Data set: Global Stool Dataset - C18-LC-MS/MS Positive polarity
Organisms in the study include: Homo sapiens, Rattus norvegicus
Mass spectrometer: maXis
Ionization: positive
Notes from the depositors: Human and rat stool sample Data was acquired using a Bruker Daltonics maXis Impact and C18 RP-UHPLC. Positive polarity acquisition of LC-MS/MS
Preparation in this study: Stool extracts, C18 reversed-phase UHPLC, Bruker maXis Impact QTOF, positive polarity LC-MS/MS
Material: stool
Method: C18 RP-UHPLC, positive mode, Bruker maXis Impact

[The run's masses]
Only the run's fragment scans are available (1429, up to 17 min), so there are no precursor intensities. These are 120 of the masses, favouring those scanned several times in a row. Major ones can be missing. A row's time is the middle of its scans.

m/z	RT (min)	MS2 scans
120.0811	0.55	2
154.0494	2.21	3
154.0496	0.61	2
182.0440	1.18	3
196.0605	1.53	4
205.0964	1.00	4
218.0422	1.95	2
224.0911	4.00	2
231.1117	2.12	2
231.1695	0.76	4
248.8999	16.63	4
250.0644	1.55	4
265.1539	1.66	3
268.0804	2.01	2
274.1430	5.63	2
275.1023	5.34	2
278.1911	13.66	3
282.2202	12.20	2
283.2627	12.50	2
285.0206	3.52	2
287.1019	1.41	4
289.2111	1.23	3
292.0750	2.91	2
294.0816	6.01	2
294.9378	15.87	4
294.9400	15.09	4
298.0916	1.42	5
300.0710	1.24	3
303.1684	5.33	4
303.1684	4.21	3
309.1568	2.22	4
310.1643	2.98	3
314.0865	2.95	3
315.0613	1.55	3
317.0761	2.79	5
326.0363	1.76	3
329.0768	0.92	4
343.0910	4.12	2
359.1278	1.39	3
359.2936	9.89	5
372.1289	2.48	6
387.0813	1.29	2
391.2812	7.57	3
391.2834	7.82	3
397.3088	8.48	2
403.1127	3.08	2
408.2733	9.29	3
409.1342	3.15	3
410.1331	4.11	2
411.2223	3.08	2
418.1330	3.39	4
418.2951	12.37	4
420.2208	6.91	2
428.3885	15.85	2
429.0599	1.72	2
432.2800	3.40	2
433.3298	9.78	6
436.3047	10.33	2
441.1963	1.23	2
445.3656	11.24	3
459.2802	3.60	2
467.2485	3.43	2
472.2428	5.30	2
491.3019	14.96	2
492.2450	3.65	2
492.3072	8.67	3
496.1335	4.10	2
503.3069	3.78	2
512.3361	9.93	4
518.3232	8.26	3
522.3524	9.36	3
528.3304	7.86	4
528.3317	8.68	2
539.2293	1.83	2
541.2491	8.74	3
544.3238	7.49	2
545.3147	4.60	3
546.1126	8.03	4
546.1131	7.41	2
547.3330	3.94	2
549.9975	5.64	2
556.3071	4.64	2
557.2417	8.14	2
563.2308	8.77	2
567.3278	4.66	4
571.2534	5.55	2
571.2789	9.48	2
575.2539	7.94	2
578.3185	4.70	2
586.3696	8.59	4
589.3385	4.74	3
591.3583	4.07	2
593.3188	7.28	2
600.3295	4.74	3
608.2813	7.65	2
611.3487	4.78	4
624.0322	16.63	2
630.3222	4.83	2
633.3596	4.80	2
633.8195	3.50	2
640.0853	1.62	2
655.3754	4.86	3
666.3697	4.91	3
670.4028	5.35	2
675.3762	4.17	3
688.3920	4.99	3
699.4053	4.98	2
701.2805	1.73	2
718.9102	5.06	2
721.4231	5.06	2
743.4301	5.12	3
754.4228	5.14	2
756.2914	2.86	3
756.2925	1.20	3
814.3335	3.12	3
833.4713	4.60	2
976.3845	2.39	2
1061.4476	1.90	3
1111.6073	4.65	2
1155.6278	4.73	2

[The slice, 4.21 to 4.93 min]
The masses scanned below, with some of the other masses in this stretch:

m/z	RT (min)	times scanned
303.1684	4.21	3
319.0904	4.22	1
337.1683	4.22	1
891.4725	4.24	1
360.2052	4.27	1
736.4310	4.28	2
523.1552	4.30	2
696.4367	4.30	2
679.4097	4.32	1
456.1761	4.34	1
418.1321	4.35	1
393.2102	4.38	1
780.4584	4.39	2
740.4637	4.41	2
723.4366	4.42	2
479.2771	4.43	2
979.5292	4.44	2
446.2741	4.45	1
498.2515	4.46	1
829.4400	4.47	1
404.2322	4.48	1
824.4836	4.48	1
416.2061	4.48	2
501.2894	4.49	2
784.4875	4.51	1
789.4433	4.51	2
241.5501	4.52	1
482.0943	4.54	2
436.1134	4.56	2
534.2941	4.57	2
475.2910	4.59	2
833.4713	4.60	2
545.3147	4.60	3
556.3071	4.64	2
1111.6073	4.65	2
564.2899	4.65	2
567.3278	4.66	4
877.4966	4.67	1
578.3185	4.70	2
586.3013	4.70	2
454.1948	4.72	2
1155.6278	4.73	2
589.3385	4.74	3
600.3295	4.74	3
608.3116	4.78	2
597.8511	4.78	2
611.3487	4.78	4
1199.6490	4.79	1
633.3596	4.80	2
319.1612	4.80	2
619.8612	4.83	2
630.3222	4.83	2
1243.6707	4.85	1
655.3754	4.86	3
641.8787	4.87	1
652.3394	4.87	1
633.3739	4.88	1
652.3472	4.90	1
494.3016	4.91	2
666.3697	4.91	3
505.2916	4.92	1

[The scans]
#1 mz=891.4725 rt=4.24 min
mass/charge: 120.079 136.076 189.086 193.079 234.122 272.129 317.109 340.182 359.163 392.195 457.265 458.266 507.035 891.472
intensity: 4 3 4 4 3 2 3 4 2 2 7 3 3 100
Tentative composition C41H64N9O13+. What was isolated is the M+1 isotope of that ion. (p = 0.55)

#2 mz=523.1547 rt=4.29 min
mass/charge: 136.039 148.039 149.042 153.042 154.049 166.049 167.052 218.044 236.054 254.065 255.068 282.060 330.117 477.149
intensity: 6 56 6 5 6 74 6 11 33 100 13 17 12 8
Tentative formulas, best first: C23H27N2O12+ 0.74. If right, neutral C23H26N2O12, [M+H]+. If C23H27N2O12+: fragments: 477.149 C22H25N2O10+, 330.117 C14H20NO8+, 282.060 C12H12NO7+, 254.065 C11H12NO6+, 236.054 C11H10NO5+, 218.044 C11H8NO4+, 166.049 C8H8NO3+, 154.049 C7H8NO3+, 148.039 C8H6NO2+, 136.039 C7H6NO2+.

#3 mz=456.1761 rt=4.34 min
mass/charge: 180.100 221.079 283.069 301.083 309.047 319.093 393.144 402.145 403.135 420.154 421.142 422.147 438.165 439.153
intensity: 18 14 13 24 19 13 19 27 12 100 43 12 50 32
The ion is C23H26N3O7+. A better scan would help confirm this. (p = 0.97).
Possible structures for C23H25N3O7 [M+H]+ (probability):
  CN(C)c1ccc(O)c2c(O)c3c(cc12)CC1C(N(C)C)C(=O)C(C(N)=O)=C(O)C1(O)C3=O, p=0.11
  NC(=O)C1=C(O)C2(O)C(=O)C3=C(O)c4c(O)ccc(N5CCCC5)c4CC3CC2C(N)C1=O, p=0.06
  none of these, p=0.83
Peaks:
  438.165 C23H24N3O6+ (loss of H2O)
  420.154 C23H22N3O5+ (loss of 2 H2O)
  402.145 C23H20N3O4+ (loss of 3 H2O)
  393.144 C22H21N2O5+ (loss of CH5NO2)
  309.047 C16H9N2O5+ (loss of C7H17NO2)
  283.069 C15H11N2O4+ (loss of C8H15NO3)
  221.079 C12H13O4+
  180.100 C10H14NO2+

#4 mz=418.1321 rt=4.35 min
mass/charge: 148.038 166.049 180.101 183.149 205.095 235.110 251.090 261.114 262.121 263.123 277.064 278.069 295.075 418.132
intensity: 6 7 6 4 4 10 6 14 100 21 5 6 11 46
Tentative composition C22H20N5O2S+. (p = 0.60).
Peaks:
  418.132 C22H20N5O2S+ (precursor)
  262.121 C18H16NO+ (loss of C4H4N4OS)
  235.110 C17H15O+ (loss of C5H5N5OS)
  205.095 C11H13N2O2+
  180.101 C10H14NO2+
  148.038 C8H6NO2+

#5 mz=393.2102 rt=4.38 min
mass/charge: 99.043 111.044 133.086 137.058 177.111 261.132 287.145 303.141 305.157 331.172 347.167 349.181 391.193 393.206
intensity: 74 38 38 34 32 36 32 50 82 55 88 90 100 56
Losses from the precursor: C2H6O to 347.167.

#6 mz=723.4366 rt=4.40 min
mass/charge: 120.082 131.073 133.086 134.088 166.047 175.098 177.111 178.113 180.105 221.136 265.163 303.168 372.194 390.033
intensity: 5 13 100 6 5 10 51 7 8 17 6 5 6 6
[M+H]+ of C32H66O17, probably HO-PEG16-OH, OCCOCCOCCOCCOCCOCCOCCOCCOCCOCCOCCOCCOCCOCCOCCOCCO. (p = 0.82).
Possible structures for C32H66O17 [M+H]+ (probability):
  HO-PEG16-OH, OCCOCCOCCOCCOCCOCCOCCOCCOCCOCCOCCOCCOCCOCCOCCOCCO, p=0.82
  none of these, p=0.18
Peaks:
  265.163 C12H25O6+ (piece *CCOCCOCCOCCOCCOCCO)
  221.136 C10H21O5+ (piece *CCOCCOCCOCCOCCO)
  177.111 C8H17O4+ (piece *CCOCCOCCOCCO)
  133.086 C6H13O3+ (piece *CCOCCOCCO)

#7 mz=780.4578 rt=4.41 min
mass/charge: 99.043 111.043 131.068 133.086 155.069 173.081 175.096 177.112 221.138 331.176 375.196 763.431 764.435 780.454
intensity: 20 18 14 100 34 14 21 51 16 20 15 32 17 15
Losses from the precursor: NH3 to 763.431.

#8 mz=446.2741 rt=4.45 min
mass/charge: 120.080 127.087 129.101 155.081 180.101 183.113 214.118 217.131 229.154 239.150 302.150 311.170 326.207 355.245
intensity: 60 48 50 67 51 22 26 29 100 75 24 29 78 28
Not annotated.

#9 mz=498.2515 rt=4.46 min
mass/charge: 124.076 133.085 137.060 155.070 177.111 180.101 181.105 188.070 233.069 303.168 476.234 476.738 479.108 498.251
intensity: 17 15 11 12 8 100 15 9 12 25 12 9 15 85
Tentative formulas, best first: C25H40NO7S+ 0.18.

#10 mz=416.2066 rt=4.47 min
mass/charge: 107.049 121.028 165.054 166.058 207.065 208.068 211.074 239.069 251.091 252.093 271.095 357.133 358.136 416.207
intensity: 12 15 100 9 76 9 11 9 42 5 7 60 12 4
Tentative composition C23H30NO6+. (p = 0.55).
Peaks:
  416.207 C23H30NO6+ (precursor)
  357.133 C20H21O6+ (loss of C3H9N)
  271.095 C16H15O4+ (loss of C7H15NO2)
  251.091 C13H15O5+ (loss of C10H15NO)
  239.069 C15H11O3+ (loss of C8H19NO3)
  211.074 C14H11O2+
  207.065 C11H11O4+
  165.054 C9H9O3+
  121.028 C7H5O2+
  107.049 C7H7O+

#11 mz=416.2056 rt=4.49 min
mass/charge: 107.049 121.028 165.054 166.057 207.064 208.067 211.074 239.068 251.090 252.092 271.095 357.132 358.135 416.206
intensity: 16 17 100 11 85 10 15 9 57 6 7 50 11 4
Tentative composition C23H30NO6+. (p = 0.55).
Peaks:
  416.206 C23H30NO6+ (precursor)
  357.132 C20H21O6+ (loss of C3H9N)
  271.095 C16H15O4+ (loss of C7H15NO2)
  251.090 C13H15O5+ (loss of C10H15NO)
  239.068 C15H11O3+ (loss of C8H19NO3)
  211.074 C14H11O2+
  207.064 C11H11O4+
  165.054 C9H9O3+
  121.028 C7H5O2+
  107.049 C7H7O+

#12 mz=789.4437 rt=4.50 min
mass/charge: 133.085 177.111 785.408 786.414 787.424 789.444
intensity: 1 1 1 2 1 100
The ion is C34H70NaO18+. This ion alone may not settle the call.

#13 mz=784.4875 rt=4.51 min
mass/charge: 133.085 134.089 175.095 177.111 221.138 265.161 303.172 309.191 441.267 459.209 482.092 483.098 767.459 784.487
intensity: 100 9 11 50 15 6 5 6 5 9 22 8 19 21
[M+NH4]+ of C34H70O18; probably HO-PEG17-OH, OCCOCCOCCOCCOCCOCCOCCOCCOCCOCCOCCOCCOCCOCCOCCOCCOCCO or a near isomer. (p = 0.72).
Possible structures for C34H70O18 [M+NH4]+ (probability):
  HO-PEG17-OH, OCCOCCOCCOCCOCCOCCOCCOCCOCCOCCOCCOCCOCCOCCOCCOCCOCCO, p=0.34
  none of these, p=0.66
Peaks:
  784.487 C34H74NO18+ (precursor)
  767.459 C34H71O18+ (loss of NH3)
  309.191 C14H29O7+
  303.172 C22H23O+
  265.161 C12H25O6+
  221.138 C10H21O5+
  177.111 C8H17O4+
  175.095 C8H15O4+
  133.085 C6H13O3+

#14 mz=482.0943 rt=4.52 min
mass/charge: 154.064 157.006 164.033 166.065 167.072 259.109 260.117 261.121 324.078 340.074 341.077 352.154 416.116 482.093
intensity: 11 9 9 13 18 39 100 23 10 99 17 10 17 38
[M+H]+ of C22H19N5O4S2, probably O=S(=O)(Nc1ccccn1)c1ccc(Nc2ccc(S(=O)(=O)Nc3ccccn3)cc2)cc1. (p = 0.73).
Possible structures for C22H19N5O4S2 [M+H]+ (probability):
  O=S(=O)(Nc1ccccn1)c1ccc(Nc2ccc(S(=O)(=O)Nc3ccccn3)cc2)cc1, p=0.73
  none of these, p=0.27
Peaks:
  482.093 C22H20N5O4S2+ (precursor)
  416.116 C22H18N5O2S+ (loss of H2O2S)
  164.033 C8H6NO3+
  157.006 C5H5N2O2S+ (piece *S(=O)(=O)Nc1ccccn1)

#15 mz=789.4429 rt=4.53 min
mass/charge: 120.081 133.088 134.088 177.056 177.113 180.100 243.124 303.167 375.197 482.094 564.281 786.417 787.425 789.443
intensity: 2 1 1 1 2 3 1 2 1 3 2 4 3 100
Elutes with scan 13, and the two masses fit one molecule, C34H70O18, as [M+NH4]+ there and [M+Na]+ here. From this scan alone: Tentative composition C38H61N8O10+. A better scan would help confirm this. (p = 0.64).
Peaks:
  789.443 C38H61N8O10+ (precursor)
  180.100 C10H14NO2+
  120.081 C8H10N+

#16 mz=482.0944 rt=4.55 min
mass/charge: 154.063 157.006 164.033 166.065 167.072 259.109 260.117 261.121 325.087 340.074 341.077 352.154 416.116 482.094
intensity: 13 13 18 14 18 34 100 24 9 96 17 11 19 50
[M+H]+ of C22H19N5O4S2, probably O=S(=O)(Nc1ccccn1)c1ccc(Nc2ccc(S(=O)(=O)Nc3ccccn3)cc2)cc1. (p = 0.72).
Possible structures for C22H19N5O4S2 [M+H]+ (probability):
  O=S(=O)(Nc1ccccn1)c1ccc(Nc2ccc(S(=O)(=O)Nc3ccccn3)cc2)cc1, p=0.72
  none of these, p=0.28
Peaks:
  482.094 C22H20N5O4S2+ (precursor)
  416.116 C22H18N5O2S+ (loss of H2O2S)
  325.087 C19H17O3S+ (loss of C3H3N5OS)
  164.033 C8H6NO3+
  157.006 C5H5N2O2S+ (piece *S(=O)(=O)Nc1ccccn1)

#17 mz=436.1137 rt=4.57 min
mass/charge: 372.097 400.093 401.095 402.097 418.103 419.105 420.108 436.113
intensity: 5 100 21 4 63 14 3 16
Tentative formulas, best first: C22H18N3O7+ 0.49. Losses from the precursor: H2O to 418.103, 2 H2O to 400.093.

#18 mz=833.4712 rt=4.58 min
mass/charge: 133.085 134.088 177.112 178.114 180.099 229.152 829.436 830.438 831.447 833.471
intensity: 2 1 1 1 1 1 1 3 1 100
Tentative composition C36H74NaO19+. This ion alone may not settle the call.

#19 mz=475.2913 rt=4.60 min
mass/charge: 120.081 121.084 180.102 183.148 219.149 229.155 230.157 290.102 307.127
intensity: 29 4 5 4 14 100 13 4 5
Ion C25H39N4O5+, likely [M+H]+ of C25H38N4O5; structure open. (p = 0.99).
Possible structures for C25H38N4O5 [M+H]+ (probability):
  CCC(C)C(NC(=O)C1CCCN1C(=O)C(Cc1ccccc1)NC(=O)C(N)C(C)C)C(=O)O (in silico), p=0.12
  CC(C)CC(NC(=O)C1CCCN1C(=O)C(Cc1ccccc1)NC(=O)C(N)C(C)C)C(=O)O (in silico), p=0.05
  none of these, p=0.83
Peaks:
  307.127 C15H19N2O5+ (loss of C10H20N2)
  290.102 C15H16NO5+ (loss of C10H23N3)
  229.155 C11H21N2O3+
  219.149 C13H19N2O+
  180.102 C10H14NO2+
  120.081 C8H10N+

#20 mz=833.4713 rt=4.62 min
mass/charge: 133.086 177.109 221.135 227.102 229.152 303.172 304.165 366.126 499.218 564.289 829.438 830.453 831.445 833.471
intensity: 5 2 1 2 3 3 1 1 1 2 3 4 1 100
Tentative composition C36H74NaO19+. This ion alone may not settle the call.

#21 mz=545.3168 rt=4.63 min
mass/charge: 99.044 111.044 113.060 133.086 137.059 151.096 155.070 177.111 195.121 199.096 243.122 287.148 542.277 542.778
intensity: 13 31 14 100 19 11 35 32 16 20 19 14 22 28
Tentative formulas, best first: C24H49O13+ 0.30.

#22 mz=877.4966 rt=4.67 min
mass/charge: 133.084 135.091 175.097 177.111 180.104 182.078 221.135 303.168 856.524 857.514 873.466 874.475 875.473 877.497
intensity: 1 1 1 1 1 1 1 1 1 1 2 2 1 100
The ion is C38H78NaO20+. This ion alone may not settle the call.

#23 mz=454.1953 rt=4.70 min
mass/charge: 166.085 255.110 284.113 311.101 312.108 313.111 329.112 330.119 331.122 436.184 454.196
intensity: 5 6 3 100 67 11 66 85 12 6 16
Tentative formulas, best first: C24H28N3O6+ 0.62. If right, neutral C24H27N3O6, [M+H]+. If C24H28N3O6+: assigned product ions: 436.184 C24H26N3O5+, 329.112 C17H17N2O5+, 311.101 C17H15N2O4+, 255.110 C15H15N2O2+, 166.085 C9H12NO2+.

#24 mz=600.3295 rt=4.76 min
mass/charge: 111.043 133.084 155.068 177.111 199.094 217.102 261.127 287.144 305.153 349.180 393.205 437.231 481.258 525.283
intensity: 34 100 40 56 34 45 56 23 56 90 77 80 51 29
Tentative formulas, best first: C37H46NO6+ 0.16.

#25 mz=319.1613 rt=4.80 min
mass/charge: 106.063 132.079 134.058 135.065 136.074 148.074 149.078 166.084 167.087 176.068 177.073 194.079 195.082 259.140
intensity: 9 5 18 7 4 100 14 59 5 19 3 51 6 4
Ion C17H23N2O4+, likely [M+H]+ of C17H22N2O4; structure open. (p = 0.88).
Peaks:
  194.079 C10H12NO3+ (loss of C7H11NO)
  176.068 C10H10NO2+ (loss of C7H13NO2)
  166.084 C9H12NO2+ (loss of C8H11NO2)
  148.074 C9H10NO+ (loss of C8H13NO3)
  135.065 C5H11O4+ (loss of C12H12N2)
  134.058 C8H8NO+ (loss of C9H15NO3)
  132.079 C9H10N+ (loss of C8H13NO4)
  106.063 C7H8N+

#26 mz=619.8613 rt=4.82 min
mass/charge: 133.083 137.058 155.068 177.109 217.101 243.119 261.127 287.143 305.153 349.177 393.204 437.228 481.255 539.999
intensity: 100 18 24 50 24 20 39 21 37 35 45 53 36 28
Reads as inorganic or metal-containing ion. A better scan would help confirm this. (p = 0.73)

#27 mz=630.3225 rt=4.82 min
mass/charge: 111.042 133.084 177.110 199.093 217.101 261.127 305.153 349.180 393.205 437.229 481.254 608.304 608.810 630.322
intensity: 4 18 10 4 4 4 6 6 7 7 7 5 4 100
Tentative formulas, best first: C32H49NNaO10+ 0.09.

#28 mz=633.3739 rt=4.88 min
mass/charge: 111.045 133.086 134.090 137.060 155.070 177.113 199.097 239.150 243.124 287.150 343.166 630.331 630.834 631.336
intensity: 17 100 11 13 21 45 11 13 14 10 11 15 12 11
Tentative formulas, best first: C39H53O7+ 0.14. By mass alone: 111.045 C6H7O2+.

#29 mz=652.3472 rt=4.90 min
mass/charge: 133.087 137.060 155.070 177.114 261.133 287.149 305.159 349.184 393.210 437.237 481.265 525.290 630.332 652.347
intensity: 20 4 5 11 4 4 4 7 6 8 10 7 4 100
Tentative formulas, best first: C37H50NO9+ 0.09.

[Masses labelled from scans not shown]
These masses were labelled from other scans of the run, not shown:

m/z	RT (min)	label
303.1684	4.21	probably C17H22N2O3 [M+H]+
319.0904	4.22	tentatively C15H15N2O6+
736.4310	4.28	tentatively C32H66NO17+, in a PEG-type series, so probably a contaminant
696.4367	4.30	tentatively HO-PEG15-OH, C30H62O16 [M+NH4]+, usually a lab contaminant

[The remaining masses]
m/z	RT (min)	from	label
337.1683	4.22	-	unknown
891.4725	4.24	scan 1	perhaps an isotope peak of C41H64N9O13+
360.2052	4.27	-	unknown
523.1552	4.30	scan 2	unknown
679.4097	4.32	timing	probably [M+H]+ of the molecule that gives 696.4367 (tentatively HO-PEG15-OH), usually a lab contaminant
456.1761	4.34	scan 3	probably C23H26N3O7+
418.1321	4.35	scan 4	tentatively C22H20N5O2S+
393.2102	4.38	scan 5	unknown
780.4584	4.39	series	likely an ethoxylated polymer, in a series with steps of C2H4O
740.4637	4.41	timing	probably [M+NH4]+ of the molecule that gives 723.4366 (likely HO-PEG16-OH), usually a lab contaminant
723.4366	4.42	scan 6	likely HO-PEG16-OH, C32H66O17 [M+H]+, usually a lab contaminant
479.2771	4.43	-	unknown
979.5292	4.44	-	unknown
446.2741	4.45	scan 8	unknown
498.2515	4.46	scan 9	unknown
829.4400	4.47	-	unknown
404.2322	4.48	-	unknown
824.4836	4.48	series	likely an ethoxylated polymer, in a series with steps of C2H4O
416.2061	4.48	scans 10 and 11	tentatively C23H30NO6+
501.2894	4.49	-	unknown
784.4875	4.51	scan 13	likely HO-PEG17-OH or an isomer, C34H70O18 [M+NH4]+, usually a lab contaminant
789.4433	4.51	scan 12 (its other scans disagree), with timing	probably [M+Na]+ of the molecule that gives 784.4875 (likely HO-PEG17-OH or an isomer), usually a lab contaminant
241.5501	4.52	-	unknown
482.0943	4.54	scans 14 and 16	likely O=S(=O)(Nc1ccccn1)c1ccc(Nc2ccc(S(=O)(=O)Nc3ccccn3)cc2)cc1, C22H19N5O4S2 [M+H]+, often an added standard
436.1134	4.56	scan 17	unknown
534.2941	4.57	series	likely an ethoxylated polymer, in a series with steps of C2H4O
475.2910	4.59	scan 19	probably C25H38N4O5 [M+H]+
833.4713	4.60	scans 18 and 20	tentatively C36H74NaO19+
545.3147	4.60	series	likely an ethoxylated polymer, in a series with steps of C2H4O
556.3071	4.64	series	likely an ethoxylated polymer, in a series with steps of C2H4O
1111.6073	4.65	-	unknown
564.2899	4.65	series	likely an ethoxylated polymer, in a series with steps of C2H4O
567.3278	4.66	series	likely an ethoxylated polymer, in a series with steps of C2H4O
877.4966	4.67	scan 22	probably C38H78NaO20+
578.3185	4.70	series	likely an ethoxylated polymer, in a series with steps of C2H4O
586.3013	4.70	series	likely an ethoxylated polymer, in a series with steps of C2H4O
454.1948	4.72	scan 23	unknown
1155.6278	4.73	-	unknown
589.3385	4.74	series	likely an ethoxylated polymer, in a series with steps of C2H4O
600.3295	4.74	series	likely an ethoxylated polymer, in a series with steps of C2H4O
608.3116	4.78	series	likely an ethoxylated polymer, in a series with steps of C2H4O
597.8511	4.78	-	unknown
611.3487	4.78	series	likely an ethoxylated polymer, in a series with steps of C2H4O
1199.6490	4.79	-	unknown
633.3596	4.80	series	likely an ethoxylated polymer, in a series with steps of C2H4O
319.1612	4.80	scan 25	probably C17H22N2O4 [M+H]+
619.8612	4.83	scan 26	probably an inorganic or metal-containing ion
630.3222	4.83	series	likely an ethoxylated polymer, in a series with steps of C2H4O
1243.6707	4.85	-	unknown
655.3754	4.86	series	likely an ethoxylated polymer, in a series with steps of C2H4O
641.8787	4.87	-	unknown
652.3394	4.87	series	likely an ethoxylated polymer, in a series with steps of C2H4O
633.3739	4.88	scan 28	unknown
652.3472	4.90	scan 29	unknown
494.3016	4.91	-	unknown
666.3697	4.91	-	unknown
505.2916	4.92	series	likely an ethoxylated polymer, in a series with steps of C2H4O

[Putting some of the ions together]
- At 4.30 min, 2 masses probably come from one molecule, tentatively HO-PEG15-OH (C30H62O16), usually a lab contaminant: 696.4367 [M+NH4]+ and 679.4097 [M+H]+.
- At 4.42 min, 2 masses probably come from one molecule, likely HO-PEG16-OH (C32H66O17), usually a lab contaminant: 723.4366 [M+H]+ and 740.4637 [M+NH4]+.
- At 4.51 min, 2 masses probably come from one molecule, likely HO-PEG17-OH or an isomer (C34H70O18), usually a lab contaminant: 784.4875 [M+NH4]+ and 789.4433 [M+Na]+.